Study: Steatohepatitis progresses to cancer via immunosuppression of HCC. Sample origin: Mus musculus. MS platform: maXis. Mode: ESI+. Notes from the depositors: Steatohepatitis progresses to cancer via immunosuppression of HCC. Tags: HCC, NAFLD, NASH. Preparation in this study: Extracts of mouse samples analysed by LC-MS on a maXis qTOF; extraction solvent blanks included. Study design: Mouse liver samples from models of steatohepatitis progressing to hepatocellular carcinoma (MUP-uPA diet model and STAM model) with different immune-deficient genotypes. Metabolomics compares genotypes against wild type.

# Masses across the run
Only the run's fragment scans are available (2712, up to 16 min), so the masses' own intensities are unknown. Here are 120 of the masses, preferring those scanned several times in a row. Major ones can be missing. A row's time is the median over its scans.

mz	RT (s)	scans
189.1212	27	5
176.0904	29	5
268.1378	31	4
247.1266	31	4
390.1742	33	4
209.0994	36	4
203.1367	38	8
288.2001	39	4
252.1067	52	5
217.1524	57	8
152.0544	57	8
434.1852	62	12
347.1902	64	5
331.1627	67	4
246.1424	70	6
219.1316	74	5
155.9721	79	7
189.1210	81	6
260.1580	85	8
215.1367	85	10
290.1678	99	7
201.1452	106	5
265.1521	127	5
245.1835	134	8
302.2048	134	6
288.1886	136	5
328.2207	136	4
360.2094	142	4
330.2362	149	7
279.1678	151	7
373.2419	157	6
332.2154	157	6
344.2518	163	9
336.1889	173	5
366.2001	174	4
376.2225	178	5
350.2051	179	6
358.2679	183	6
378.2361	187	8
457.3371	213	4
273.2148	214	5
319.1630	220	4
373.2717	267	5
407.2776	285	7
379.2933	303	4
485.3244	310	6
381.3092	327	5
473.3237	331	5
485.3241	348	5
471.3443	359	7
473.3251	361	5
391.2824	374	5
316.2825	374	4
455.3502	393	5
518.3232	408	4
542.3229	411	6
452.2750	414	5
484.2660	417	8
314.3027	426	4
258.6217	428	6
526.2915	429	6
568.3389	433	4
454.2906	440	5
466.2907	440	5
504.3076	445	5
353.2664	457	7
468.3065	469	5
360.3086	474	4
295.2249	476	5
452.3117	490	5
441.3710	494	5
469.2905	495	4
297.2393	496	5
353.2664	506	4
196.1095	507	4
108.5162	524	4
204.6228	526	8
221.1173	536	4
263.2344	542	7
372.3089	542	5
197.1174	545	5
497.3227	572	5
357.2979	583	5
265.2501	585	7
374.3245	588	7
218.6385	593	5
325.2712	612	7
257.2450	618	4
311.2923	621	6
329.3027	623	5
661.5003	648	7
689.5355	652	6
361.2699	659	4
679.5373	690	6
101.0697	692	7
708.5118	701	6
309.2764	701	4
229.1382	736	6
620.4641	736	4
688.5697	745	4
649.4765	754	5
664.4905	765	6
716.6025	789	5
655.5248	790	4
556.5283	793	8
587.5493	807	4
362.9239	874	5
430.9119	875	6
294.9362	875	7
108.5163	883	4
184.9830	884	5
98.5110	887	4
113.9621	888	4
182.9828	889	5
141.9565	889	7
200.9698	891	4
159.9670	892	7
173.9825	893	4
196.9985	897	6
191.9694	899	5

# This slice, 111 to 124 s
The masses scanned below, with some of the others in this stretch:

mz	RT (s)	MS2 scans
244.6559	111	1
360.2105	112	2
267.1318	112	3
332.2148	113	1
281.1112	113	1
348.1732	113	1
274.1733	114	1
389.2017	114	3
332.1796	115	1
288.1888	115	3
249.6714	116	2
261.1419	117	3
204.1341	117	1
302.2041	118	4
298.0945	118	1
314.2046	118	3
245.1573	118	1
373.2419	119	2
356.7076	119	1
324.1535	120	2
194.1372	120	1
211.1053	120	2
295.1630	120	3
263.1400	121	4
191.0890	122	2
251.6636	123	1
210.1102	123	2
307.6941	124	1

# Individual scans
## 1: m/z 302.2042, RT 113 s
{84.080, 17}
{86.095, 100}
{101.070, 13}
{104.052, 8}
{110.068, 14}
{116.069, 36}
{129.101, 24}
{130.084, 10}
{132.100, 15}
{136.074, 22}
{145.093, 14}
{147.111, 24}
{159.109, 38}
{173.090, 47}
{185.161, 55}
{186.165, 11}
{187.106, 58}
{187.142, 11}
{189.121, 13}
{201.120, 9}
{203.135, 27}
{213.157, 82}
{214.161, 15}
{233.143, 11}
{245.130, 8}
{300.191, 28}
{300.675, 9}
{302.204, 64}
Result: Ion C14H28N3O4+, likely [M+H]+ of C14H27N3O4; structure open. Confidence 0.97.
Annotated peaks:
  302.204 C14H28N3O4+ (precursor)
  213.157 C11H21N2O2+ (C3H7NO2 lost)
  201.120 C9H17N2O3+
  189.121 C8H17N2O3+
  187.142 C9H19N2O2+
  187.106 C8H15N2O3+
  185.161 C10H21N2O+
  173.090 C7H13N2O3+
  147.111 C6H15N2O2+
  136.074 C8H10NO+
  132.100 C6H14NO2+
  130.084 C6H12NO2+
  129.101 C6H13N2O+
  116.069 C5H10NO2+
  101.070 C4H9N2O+
  86.095 C5H12N+
  84.080 C5H10N+

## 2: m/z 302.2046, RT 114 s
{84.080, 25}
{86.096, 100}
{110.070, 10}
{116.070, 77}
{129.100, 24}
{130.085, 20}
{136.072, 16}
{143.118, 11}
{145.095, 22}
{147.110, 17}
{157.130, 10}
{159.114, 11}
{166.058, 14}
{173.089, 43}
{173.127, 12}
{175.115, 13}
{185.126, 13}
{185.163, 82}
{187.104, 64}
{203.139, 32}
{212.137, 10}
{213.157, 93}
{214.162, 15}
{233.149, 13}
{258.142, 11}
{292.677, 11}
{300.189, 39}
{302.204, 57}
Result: Ion C14H28N3O4+, likely [M+H]+ of C14H27N3O4; structure open. Confidence 0.96.
Annotated peaks:
  302.204 C14H28N3O4+ (precursor)
  258.142 C11H20N3O4+ (C3H8 lost)
  233.149 C10H21N2O4+ (C4H7N lost)
  213.157 C11H21N2O2+ (C3H7NO2 lost)
  212.137 C10H18N3O2+ (C4H10O2 lost)
  203.139 C9H19N2O3+ (C5H9NO lost)
  185.163 C10H21N2O+
  185.126 C9H17N2O2+
  173.127 C8H17N2O2+
  173.089 C7H13N2O3+
  159.114 C12H15+
  145.095 C6H13N2O2+
  143.118 C7H15N2O+
  130.085 C6H12NO2+
  129.100 C6H13N2O+
  116.070 C5H10NO2+
  110.070 C5H8N3+
  86.096 C5H12N+
  84.080 C5H10N+

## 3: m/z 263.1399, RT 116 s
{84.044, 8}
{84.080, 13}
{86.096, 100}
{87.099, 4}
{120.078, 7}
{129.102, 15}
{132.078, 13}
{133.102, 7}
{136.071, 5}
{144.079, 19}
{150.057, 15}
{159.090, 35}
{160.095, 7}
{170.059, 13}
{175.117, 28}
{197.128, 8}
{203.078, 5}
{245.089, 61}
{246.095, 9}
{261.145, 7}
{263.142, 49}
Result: Ion C11H23N2O3S+, likely [M+H]+ of C11H22N2O3S; structure open. Confidence 0.76. Class: Carboxylic acids and derivatives. This scan alone may not settle the call.
Annotated peaks:
  263.142 C11H23N2O3S+ (precursor)
  197.128 C10H17N2O2+
  159.090 C10H11N2+
  150.057 C5H12NO2S+
  144.079 C10H10N+
  133.102 C10H13+
  132.078 C9H10N+
  129.102 C6H13N2O+
  86.096 C5H12N+
  84.080 C5H10N+
  84.044 C4H6NO+

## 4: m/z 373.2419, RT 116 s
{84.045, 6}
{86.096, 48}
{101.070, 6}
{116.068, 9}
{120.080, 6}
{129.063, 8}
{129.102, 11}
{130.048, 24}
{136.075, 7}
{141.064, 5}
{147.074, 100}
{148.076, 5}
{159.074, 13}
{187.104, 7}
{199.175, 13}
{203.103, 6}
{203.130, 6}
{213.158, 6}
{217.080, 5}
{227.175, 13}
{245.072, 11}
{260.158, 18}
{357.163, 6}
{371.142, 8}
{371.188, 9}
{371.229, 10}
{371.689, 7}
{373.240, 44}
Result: Ion formula probably C17H33N4O5+. Confidence 0.52.
Structure candidates for C17H32N4O5 [M+H]+, most likely first:
  Ile-Ile-Gln, CCC(C)C(N)C(=O)NC(C(=O)NC(CCC(N)=O)C(=O)O)C(C)CC (0.21)
  Leu-Ile-Gln, CCC(C)C(NC(=O)C(N)CC(C)C)C(=O)NC(CCC(N)=O)C(=O)O (0.08)
  Leu-Leu-Gln, CC(C)CC(N)C(=O)NC(CC(C)C)C(=O)NC(CCC(N)=O)C(=O)O (0.08)
  Ile-Leu-Gln, CCC(C)C(N)C(=O)NC(CC(C)C)C(=O)NC(CCC(N)=O)C(=O)O (0.05)
  none of these (0.58)
Annotated peaks:
  373.240 C17H33N4O5+ (precursor)
  260.158 C11H22N3O4+
  227.175 C12H23N2O2+
  217.080 C8H13N2O5+
  213.158 C11H21N2O2+
  159.074 C6H11N2O3+
  147.074 C5H11N2O3+
  141.064 C6H9N2O2+
  136.075 C8H10NO+
  130.048 C5H8NO3+
  129.102 C6H13N2O+
  129.063 C5H9N2O2+
  120.080 C8H10N+
  101.070 C4H9N2O+
  86.096 C5H12N+

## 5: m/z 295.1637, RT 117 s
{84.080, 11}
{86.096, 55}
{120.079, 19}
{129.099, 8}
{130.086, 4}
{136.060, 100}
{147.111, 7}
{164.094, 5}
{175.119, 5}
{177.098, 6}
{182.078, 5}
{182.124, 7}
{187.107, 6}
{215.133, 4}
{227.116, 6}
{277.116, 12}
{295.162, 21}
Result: Likely H-Leu-Tyr-OH, CC(C)CC(N)C(=O)NC(Cc1ccc(O)cc1)C(=O)O or a close isomer (C15H22N2O4, [M+H]+). Confidence 0.75. Class: Carboxylic acids and derivatives. This scan alone may not settle the call.
Structure candidates for C15H22N2O4 [M+H]+, most likely first:
  H-Leu-Tyr-OH, CC(C)CC(N)C(=O)NC(Cc1ccc(O)cc1)C(=O)O (0.30)
  Ile-Tyr, CCC(C)C(N)C(=O)NC(Cc1ccc(O)cc1)C(=O)O (0.10)
  none of these (0.60)
Annotated peaks:
  295.162 C15H23N2O4+ (precursor)
  227.116 C14H15N2O+
  187.107 C8H15N2O3+
  182.078 C9H12NO3+
  147.111 C6H15N2O2+
  136.060 C4H10NO4+
  130.086 C6H12NO2+
  120.079 C8H10N+
  86.096 C5H12N+
  84.080 C5H10N+

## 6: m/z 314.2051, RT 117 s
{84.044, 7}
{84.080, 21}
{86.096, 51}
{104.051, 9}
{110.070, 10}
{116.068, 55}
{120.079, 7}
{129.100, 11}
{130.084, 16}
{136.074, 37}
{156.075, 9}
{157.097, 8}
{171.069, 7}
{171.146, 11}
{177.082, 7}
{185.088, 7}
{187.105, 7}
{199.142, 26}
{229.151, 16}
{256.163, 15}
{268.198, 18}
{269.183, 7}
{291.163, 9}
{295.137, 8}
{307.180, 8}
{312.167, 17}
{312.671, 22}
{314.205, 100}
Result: Ion C15H28N3O4+, likely [M+H]+ of C15H27N3O4; structure open. Confidence 0.73.
Annotated peaks:
  314.205 C15H28N3O4+ (precursor)
  269.183 C14H25N2O3+ (CH3NO lost)
  268.198 C14H26N3O2+ (CH2O2 lost)
  256.163 C12H22N3O3+ (C3H6O lost)
  229.151 C11H21N2O3+ (C4H7NO lost)
  199.142 C10H19N2O2+
  187.105 C8H15N2O3+
  171.146 C9H19N2O+
  156.075 C6H10N3O2+
  136.074 C8H10NO+
  130.084 C6H12NO2+
  129.100 C6H13N2O+
  120.079 C8H10N+
  116.068 C5H10NO2+
  110.070 C5H8N3+
  86.096 C5H12N+
  84.080 C5H10N+
  84.044 C4H6NO+

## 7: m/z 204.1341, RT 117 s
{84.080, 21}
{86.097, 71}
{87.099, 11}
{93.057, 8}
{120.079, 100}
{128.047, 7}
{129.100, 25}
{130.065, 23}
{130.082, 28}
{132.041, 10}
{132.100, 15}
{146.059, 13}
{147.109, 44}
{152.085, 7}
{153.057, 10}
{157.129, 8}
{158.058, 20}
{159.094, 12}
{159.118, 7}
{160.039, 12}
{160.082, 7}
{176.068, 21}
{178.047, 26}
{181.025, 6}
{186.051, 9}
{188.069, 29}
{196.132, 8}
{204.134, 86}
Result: Ion formula probably C8H18N3O3+. This scan alone may not settle the call.

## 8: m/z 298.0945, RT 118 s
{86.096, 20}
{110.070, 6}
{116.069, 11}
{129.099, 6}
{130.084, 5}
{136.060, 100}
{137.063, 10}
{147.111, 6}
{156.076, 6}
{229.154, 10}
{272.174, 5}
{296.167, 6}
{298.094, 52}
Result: [M+H]+ of C11H15N5O3S; best candidate, uncertain: 5'-methylthioadenosine, CSCC1OC(n2cnc3c(N)ncnc32)C(O)C1O. Confidence 0.56. Class: 5'-deoxyribonucleosides.
Structure candidates for C11H15N5O3S [M+H]+, most likely first:
  5'-methylthioadenosine, CSCC1OC(n2cnc3c(N)ncnc32)C(O)C1O (0.56)
  CSC1C(O)C(CO)OC1n1cnc2c(N)ncnc21 (0.06)
  CC1(n2cnc3c(N)ncnc32)OC(CO)C(O)C1S (0.04)
  none of these (0.34)
Annotated peaks:
  298.094 C11H16N5O3S+ (precursor)
  156.076 C6H10N3O2+
  136.060 C5H6N5+
  116.069 C5H10NO2+
  110.070 C5H8N3+
  86.096 C5H12N+

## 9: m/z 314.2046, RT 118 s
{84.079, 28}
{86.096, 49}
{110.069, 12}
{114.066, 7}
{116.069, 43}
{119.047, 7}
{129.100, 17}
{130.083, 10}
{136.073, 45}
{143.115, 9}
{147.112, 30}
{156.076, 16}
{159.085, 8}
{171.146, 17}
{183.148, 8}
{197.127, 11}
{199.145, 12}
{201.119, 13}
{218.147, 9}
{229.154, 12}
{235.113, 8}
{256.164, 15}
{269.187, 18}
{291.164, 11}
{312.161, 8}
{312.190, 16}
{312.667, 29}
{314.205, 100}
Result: Ion C15H28N3O4+, likely [M+H]+ of C15H27N3O4; structure open. This scan alone may not settle the call. Confidence 0.74.
Annotated peaks:
  314.205 C15H28N3O4+ (precursor)
  256.164 C12H22N3O3+ (C3H6O lost)
  229.154 C11H21N2O3+ (C4H7NO lost)
  218.147 C9H20N3O3+ (C6H8O lost)
  197.127 C10H17N2O2+
  183.148 C10H19N2O+
  156.076 C6H10N3O2+
  147.112 C6H15N2O2+
  143.115 C7H15N2O+
  136.073 C8H10NO+
  129.100 C6H13N2O+
  119.047 C8H7O+
  116.069 C5H10NO2+
  110.069 C5H8N3+
  86.096 C5H12N+
  84.079 C5H10N+

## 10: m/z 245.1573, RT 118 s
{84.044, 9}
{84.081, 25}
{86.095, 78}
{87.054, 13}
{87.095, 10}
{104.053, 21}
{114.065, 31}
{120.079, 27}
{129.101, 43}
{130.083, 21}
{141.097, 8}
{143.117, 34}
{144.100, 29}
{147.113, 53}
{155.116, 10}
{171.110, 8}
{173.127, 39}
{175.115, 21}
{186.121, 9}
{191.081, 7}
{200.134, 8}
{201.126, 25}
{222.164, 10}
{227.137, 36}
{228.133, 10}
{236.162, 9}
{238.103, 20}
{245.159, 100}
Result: Ion formula probably C10H21N4O3+. This scan alone may not settle the call. Confidence 0.73.
Annotated peaks:
  245.159 C10H21N4O3+ (precursor)
  228.133 C10H18N3O3+ (NH3 lost)
  186.121 C8H16N3O2+ (C2H5NO lost)
  173.127 C8H17N2O2+ (C2H4N2O lost)
  171.110 C8H15N2O2+ (C2H6N2O lost)
  155.116 C8H15N2O+ (C2H6N2O2 lost)
  147.113 C6H15N2O2+ (C4H6N2O lost)
  144.100 C7H14NO2+
  143.117 C7H15N2O+
  129.101 C6H13N2O+
  120.079 C8H10N+
  114.065 C4H8N3O+
  87.054 C3H7N2O+
  86.095 C5H12N+
  84.081 C5H10N+
  84.044 C4H6NO+

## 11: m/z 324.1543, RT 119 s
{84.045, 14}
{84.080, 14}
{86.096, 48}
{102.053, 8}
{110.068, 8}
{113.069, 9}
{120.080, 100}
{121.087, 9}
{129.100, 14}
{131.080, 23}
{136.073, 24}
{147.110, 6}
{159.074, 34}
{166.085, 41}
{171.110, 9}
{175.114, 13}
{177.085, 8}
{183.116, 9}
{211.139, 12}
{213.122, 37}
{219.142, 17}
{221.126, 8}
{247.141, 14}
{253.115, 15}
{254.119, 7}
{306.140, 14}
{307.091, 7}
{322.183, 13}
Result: Likely Ala-Ser-Phe, CC(N)C(=O)NC(CO)C(=O)NC(Cc1ccccc1)C(=O)O or a close isomer (C15H21N3O5, [M+H]+). Confidence 0.71.
Annotated peaks:
  306.140 C15H20N3O4+ (H2O lost)
  253.115 C12H17N2O4+ (C3H5NO lost)
  247.141 C14H19N2O2+ (CH3NO3 lost)
  221.126 C12H17N2O2+
  213.122 C10H17N2O3+
  183.116 C14H15+
  177.085 C6H13N2O4+
  171.110 C8H15N2O2+
  166.085 C9H12NO2+
  159.074 C6H11N2O3+
  147.110 C6H15N2O2+
  131.080 C5H11N2O2+
  129.100 C6H13N2O+
  120.080 C8H10N+
  113.069 C5H9N2O+
  102.053 C4H8NO2+
  86.096 C5H12N+
  84.080 C5H10N+

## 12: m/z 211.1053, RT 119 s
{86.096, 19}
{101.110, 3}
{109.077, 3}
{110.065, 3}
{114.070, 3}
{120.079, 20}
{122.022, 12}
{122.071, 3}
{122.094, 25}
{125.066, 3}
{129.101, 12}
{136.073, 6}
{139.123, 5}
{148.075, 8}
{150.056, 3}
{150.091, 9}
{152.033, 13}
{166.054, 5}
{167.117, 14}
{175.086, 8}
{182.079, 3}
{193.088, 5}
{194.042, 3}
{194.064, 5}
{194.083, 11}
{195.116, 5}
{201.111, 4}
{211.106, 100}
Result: Composition C10H15N2O3+; not identified further. This scan alone may not settle the call. Confidence 0.97.
Structure candidates for C10H14N2O3 [M+H]+, most likely first:
  NCCCCn1c(C=O)ccc1C(=O)O (in silico) (0.16)
  none of these (0.84)
Annotated peaks:
  211.106 C10H15N2O3+ (precursor)
  182.079 C9H12NO3+ (CH3N lost)
  175.086 C10H11N2O+ (2 H2O lost)
  167.117 C9H15N2O+ (CO2 lost)
  152.033 C7H6NO3+ (C3H9N lost)
  150.091 C9H12NO+ (CH3NO2 lost)
  148.075 C9H10NO+ (CH5NO2 lost)
  136.073 C8H10NO+ (C2H5NO2 lost)
  129.101 C6H13N2O+ (C4H2O2 lost)
  122.094 C8H12N+ (C2H3NO3 lost)
  122.022 C6H4NO2+ (C4H11NO lost)
  120.079 C8H10N+ (C2H5NO3 lost)
  109.077 C6H9N2+
  86.096 C5H12N+

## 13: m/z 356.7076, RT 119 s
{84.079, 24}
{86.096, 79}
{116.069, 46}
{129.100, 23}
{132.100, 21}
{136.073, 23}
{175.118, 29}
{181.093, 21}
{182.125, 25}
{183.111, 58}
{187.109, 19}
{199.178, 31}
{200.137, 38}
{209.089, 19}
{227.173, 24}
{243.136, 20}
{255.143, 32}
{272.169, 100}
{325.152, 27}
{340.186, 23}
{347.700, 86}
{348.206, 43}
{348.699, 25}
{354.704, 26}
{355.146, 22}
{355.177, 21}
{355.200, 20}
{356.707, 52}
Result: By mass alone: 116.069 C5H10NO2+, 86.096 C5H12N+, 84.079 C5H10N+. Often a marker: 86.096 (leucine or isoleucine immonium), 84.079 (lysine or pipecolate immonium); isomers are possible. Formula: undetermined. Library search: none.

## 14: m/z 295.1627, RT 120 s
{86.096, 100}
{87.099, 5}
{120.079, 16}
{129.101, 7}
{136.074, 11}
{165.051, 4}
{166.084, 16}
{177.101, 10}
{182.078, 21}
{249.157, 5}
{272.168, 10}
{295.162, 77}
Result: Tentatively H-Leu-Tyr-OH, CC(C)CC(N)C(=O)NC(Cc1ccc(O)cc1)C(=O)O or a related isomer (C15H22N2O4, [M+H]+). Confidence 0.65. Class: Carboxylic acids and derivatives.
Annotated peaks:
  295.162 C15H23N2O4+ (precursor)
  249.157 C14H21N2O2+ (CH2O2 lost)
  182.078 C9H12NO3+
  177.101 C10H13N2O+
  166.084 C9H12NO2+
  136.074 C8H10NO+
  129.101 C6H13N2O+
  120.079 C8H10N+
  86.096 C5H12N+

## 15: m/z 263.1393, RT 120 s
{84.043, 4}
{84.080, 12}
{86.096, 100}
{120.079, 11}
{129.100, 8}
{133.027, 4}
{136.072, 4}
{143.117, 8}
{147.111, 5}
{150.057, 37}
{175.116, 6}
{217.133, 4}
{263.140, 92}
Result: Ion C11H23N2O3S+, likely [M+H]+ of C11H22N2O3S; structure open. Confidence 0.73. Class: Carboxylic acids and derivatives. This scan alone may not settle the call.
Annotated peaks:
  263.140 C11H23N2O3S+ (precursor)
  217.133 C10H21N2OS+ (CH2O2 lost)
  150.057 C5H12NO2S+
  147.111 C6H15N2O2+
  143.117 C7H15N2O+
  133.027 C8H5O2+
  129.100 C6H13N2O+
  120.079 C8H10N+
  86.096 C5H12N+
  84.080 C5H10N+
  84.043 C4H6NO+

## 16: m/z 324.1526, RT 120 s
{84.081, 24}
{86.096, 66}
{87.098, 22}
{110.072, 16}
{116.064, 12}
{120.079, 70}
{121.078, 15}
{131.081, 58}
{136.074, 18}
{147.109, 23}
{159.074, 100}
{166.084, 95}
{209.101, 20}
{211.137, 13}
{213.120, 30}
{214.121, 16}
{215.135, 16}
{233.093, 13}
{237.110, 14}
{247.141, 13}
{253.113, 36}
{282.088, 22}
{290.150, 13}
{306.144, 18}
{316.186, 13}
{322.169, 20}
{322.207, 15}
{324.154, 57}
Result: Tentatively Ala-Ser-Phe, CC(N)C(=O)NC(CO)C(=O)NC(Cc1ccccc1)C(=O)O or a related isomer (C15H21N3O5, [M+H]+). Confidence 0.68.
Annotated peaks:
  324.154 C15H22N3O5+ (precursor)
  306.144 C15H20N3O4+ (H2O lost)
  247.141 C14H19N2O2+ (CH3NO3 lost)
  237.110 C13H17O4+ (C2H5N3O lost)
  214.121 C14H16NO+
  213.120 C10H17N2O3+
  166.084 C9H12NO2+
  159.074 C6H11N2O3+
  136.074 C8H10NO+
  131.081 C5H11N2O2+
  120.079 C8H10N+
  86.096 C5H12N+
  84.081 C5H10N+

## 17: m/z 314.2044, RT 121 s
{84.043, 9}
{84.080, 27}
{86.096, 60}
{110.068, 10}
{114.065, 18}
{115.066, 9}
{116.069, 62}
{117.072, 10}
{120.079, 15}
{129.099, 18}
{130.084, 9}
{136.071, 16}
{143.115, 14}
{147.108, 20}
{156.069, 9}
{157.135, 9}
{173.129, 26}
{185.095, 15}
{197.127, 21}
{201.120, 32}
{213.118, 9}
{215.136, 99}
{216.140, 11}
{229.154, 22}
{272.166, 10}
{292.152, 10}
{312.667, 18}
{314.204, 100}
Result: Ion C15H28N3O4+, likely [M+H]+ of C15H27N3O4; structure open. Confidence 0.89.
Annotated peaks:
  314.204 C15H28N3O4+ (precursor)
  229.154 C11H21N2O3+ (C4H7NO lost)
  215.136 C10H19N2O3+ (C5H9NO lost)
  201.120 C9H17N2O3+
  197.127 C10H17N2O2+
  185.095 C13H13O+
  173.129 C13H17+
  143.115 C7H15N2O+
  136.071 C3H10N3O3+
  130.084 C6H12NO2+
  120.079 C8H10N+
  116.069 C5H10NO2+
  114.065 C4H8N3O+
  86.096 C5H12N+
  84.080 C5H10N+
  84.043 C4H6NO+

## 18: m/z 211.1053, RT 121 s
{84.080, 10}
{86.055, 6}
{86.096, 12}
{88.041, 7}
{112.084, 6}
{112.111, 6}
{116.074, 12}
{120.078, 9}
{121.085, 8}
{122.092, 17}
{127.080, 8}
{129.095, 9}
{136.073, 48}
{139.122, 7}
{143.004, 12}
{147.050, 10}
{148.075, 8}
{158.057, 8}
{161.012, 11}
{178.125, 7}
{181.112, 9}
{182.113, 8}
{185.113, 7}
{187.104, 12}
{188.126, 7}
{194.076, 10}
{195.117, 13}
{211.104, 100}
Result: Composition C10H15N2O3+; not identified further. This scan alone may not settle the call.

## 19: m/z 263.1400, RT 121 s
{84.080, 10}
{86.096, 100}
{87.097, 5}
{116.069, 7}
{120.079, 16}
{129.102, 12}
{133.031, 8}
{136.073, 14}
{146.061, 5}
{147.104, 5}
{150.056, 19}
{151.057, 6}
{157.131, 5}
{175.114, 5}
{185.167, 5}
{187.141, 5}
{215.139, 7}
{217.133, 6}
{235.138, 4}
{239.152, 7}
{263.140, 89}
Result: Ion formula probably C11H23N2O3S+. Confidence 0.51.
Structure candidates for C11H22N2O3S [M+H]+, most likely first:
  Leu-met, CSCCC(NC(=O)C(N)CC(C)C)C(=O)O (0.09)
  H-Ile-Met-OH, CCC(C)C(N)C(=O)NC(CCSC)C(=O)O (0.03)
  none of these (0.88)
Annotated peaks:
  263.140 C11H23N2O3S+ (precursor)
  217.133 C10H21N2OS+ (CH2O2 lost)
  187.141 C9H19N2O2+ (C2H4OS lost)
  175.114 C9H19OS+ (C2H4N2O2 lost)
  157.131 C8H17N2O+
  150.056 C5H12NO2S+
  146.061 C6H12NOS+
  136.073 C8H10NO+
  133.031 C5H9O2S+
  129.102 C6H13N2O+
  120.079 C8H10N+
  116.069 C5H10NO2+
  86.096 C5H12N+
  84.080 C5H10N+

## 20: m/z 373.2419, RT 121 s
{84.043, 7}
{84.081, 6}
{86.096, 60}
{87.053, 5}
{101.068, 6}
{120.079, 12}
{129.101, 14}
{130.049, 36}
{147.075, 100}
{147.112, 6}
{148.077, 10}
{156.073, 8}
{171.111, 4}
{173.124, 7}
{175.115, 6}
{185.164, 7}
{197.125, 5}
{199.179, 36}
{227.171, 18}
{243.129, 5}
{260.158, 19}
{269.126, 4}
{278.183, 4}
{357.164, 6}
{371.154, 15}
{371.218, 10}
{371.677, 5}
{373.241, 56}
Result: Ion C17H33N4O5+, likely [M+H]+ of C17H32N4O5; structure open. Confidence 0.94.
Structure candidates for C17H32N4O5 [M+H]+, most likely first:
  Leu-Leu-Gln, CC(C)CC(N)C(=O)NC(CC(C)C)C(=O)NC(CCC(N)=O)C(=O)O (0.12)
  Ile-Ile-Gln, CCC(C)C(N)C(=O)NC(C(=O)NC(CCC(N)=O)C(=O)O)C(C)CC (0.09)
  Leu-Ile-Gln, CCC(C)C(NC(=O)C(N)CC(C)C)C(=O)NC(CCC(N)=O)C(=O)O (0.08)
  Ile-Leu-Gln, CCC(C)C(N)C(=O)NC(CC(C)C)C(=O)NC(CCC(N)=O)C(=O)O (0.07)
  none of these (0.64)
Annotated peaks:
  373.241 C17H33N4O5+ (precursor)
  278.183 C15H24N3O2+
  260.158 C11H22N3O4+
  243.129 C11H19N2O4+
  199.179 C11H23N2O+
  197.125 C10H17N2O2+
  185.164 C10H21N2O+
  171.111 C8H15N2O2+
  147.112 C6H15N2O2+
  147.075 C5H11N2O3+
  130.049 C5H8NO3+
  129.101 C6H13N2O+
  120.079 C8H10N+
  87.053 C3H7N2O+
  86.096 C5H12N+
  84.081 C5H10N+
  84.043 C4H6NO+

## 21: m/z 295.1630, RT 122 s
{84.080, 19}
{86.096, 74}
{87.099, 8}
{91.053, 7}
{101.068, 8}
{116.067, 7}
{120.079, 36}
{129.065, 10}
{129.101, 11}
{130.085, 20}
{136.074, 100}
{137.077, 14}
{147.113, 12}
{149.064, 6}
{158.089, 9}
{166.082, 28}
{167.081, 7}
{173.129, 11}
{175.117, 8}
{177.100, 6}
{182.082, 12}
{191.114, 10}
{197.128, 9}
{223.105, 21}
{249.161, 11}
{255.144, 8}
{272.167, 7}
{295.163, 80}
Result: Tentatively H-Tyr-Leu-OH, CC(C)CC(NC(=O)C(N)Cc1ccc(O)cc1)C(=O)O or a related isomer (C15H22N2O4, [M+H]+). Confidence 0.59. Class: Carboxylic acids and derivatives.
Annotated peaks:
  295.163 C15H23N2O4+ (precursor)
  223.105 C11H15N2O3+ (C4H8O lost)
  197.128 C10H17N2O2+ (C5H6O2 lost)
  177.100 C10H13N2O+
  167.081 C8H11N2O2+
  147.113 C6H15N2O2+
  136.074 C8H10NO+
  130.085 C6H12NO2+
  129.101 C6H13N2O+
  129.065 C5H9N2O2+
  120.079 C8H10N+
  91.053 C7H7+
  86.096 C5H12N+
  84.080 C5H10N+

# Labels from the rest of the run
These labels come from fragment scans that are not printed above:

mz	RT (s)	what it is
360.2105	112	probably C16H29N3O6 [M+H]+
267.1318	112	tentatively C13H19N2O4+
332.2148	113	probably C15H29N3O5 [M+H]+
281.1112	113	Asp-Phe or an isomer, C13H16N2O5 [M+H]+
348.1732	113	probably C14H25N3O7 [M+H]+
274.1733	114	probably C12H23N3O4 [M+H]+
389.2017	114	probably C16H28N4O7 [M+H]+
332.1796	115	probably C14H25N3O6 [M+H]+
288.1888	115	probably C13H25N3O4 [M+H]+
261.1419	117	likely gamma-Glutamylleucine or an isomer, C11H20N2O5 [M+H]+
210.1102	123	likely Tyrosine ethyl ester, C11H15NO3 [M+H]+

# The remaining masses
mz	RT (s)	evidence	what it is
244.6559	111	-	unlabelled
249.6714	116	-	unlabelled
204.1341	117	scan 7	tentatively C8H18N3O3+
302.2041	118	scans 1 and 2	probably C14H27N3O4 [M+H]+
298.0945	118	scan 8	tentatively 5'-methylthioadenosine, C11H15N5O3S [M+H]+
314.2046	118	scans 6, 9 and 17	probably C15H27N3O4 [M+H]+
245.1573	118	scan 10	tentatively C10H21N4O3+
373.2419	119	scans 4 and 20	probably C17H32N4O5 [M+H]+
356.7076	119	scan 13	unlabelled
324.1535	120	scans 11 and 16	likely Ala-Ser-Phe or an isomer, C15H21N3O5 [M+H]+
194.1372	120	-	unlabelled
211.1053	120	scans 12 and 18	probably C10H15N2O3+
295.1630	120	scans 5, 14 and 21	likely H-Leu-Tyr-OH or an isomer, C15H22N2O4 [M+H]+
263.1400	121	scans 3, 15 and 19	probably C11H22N2O3S [M+H]+
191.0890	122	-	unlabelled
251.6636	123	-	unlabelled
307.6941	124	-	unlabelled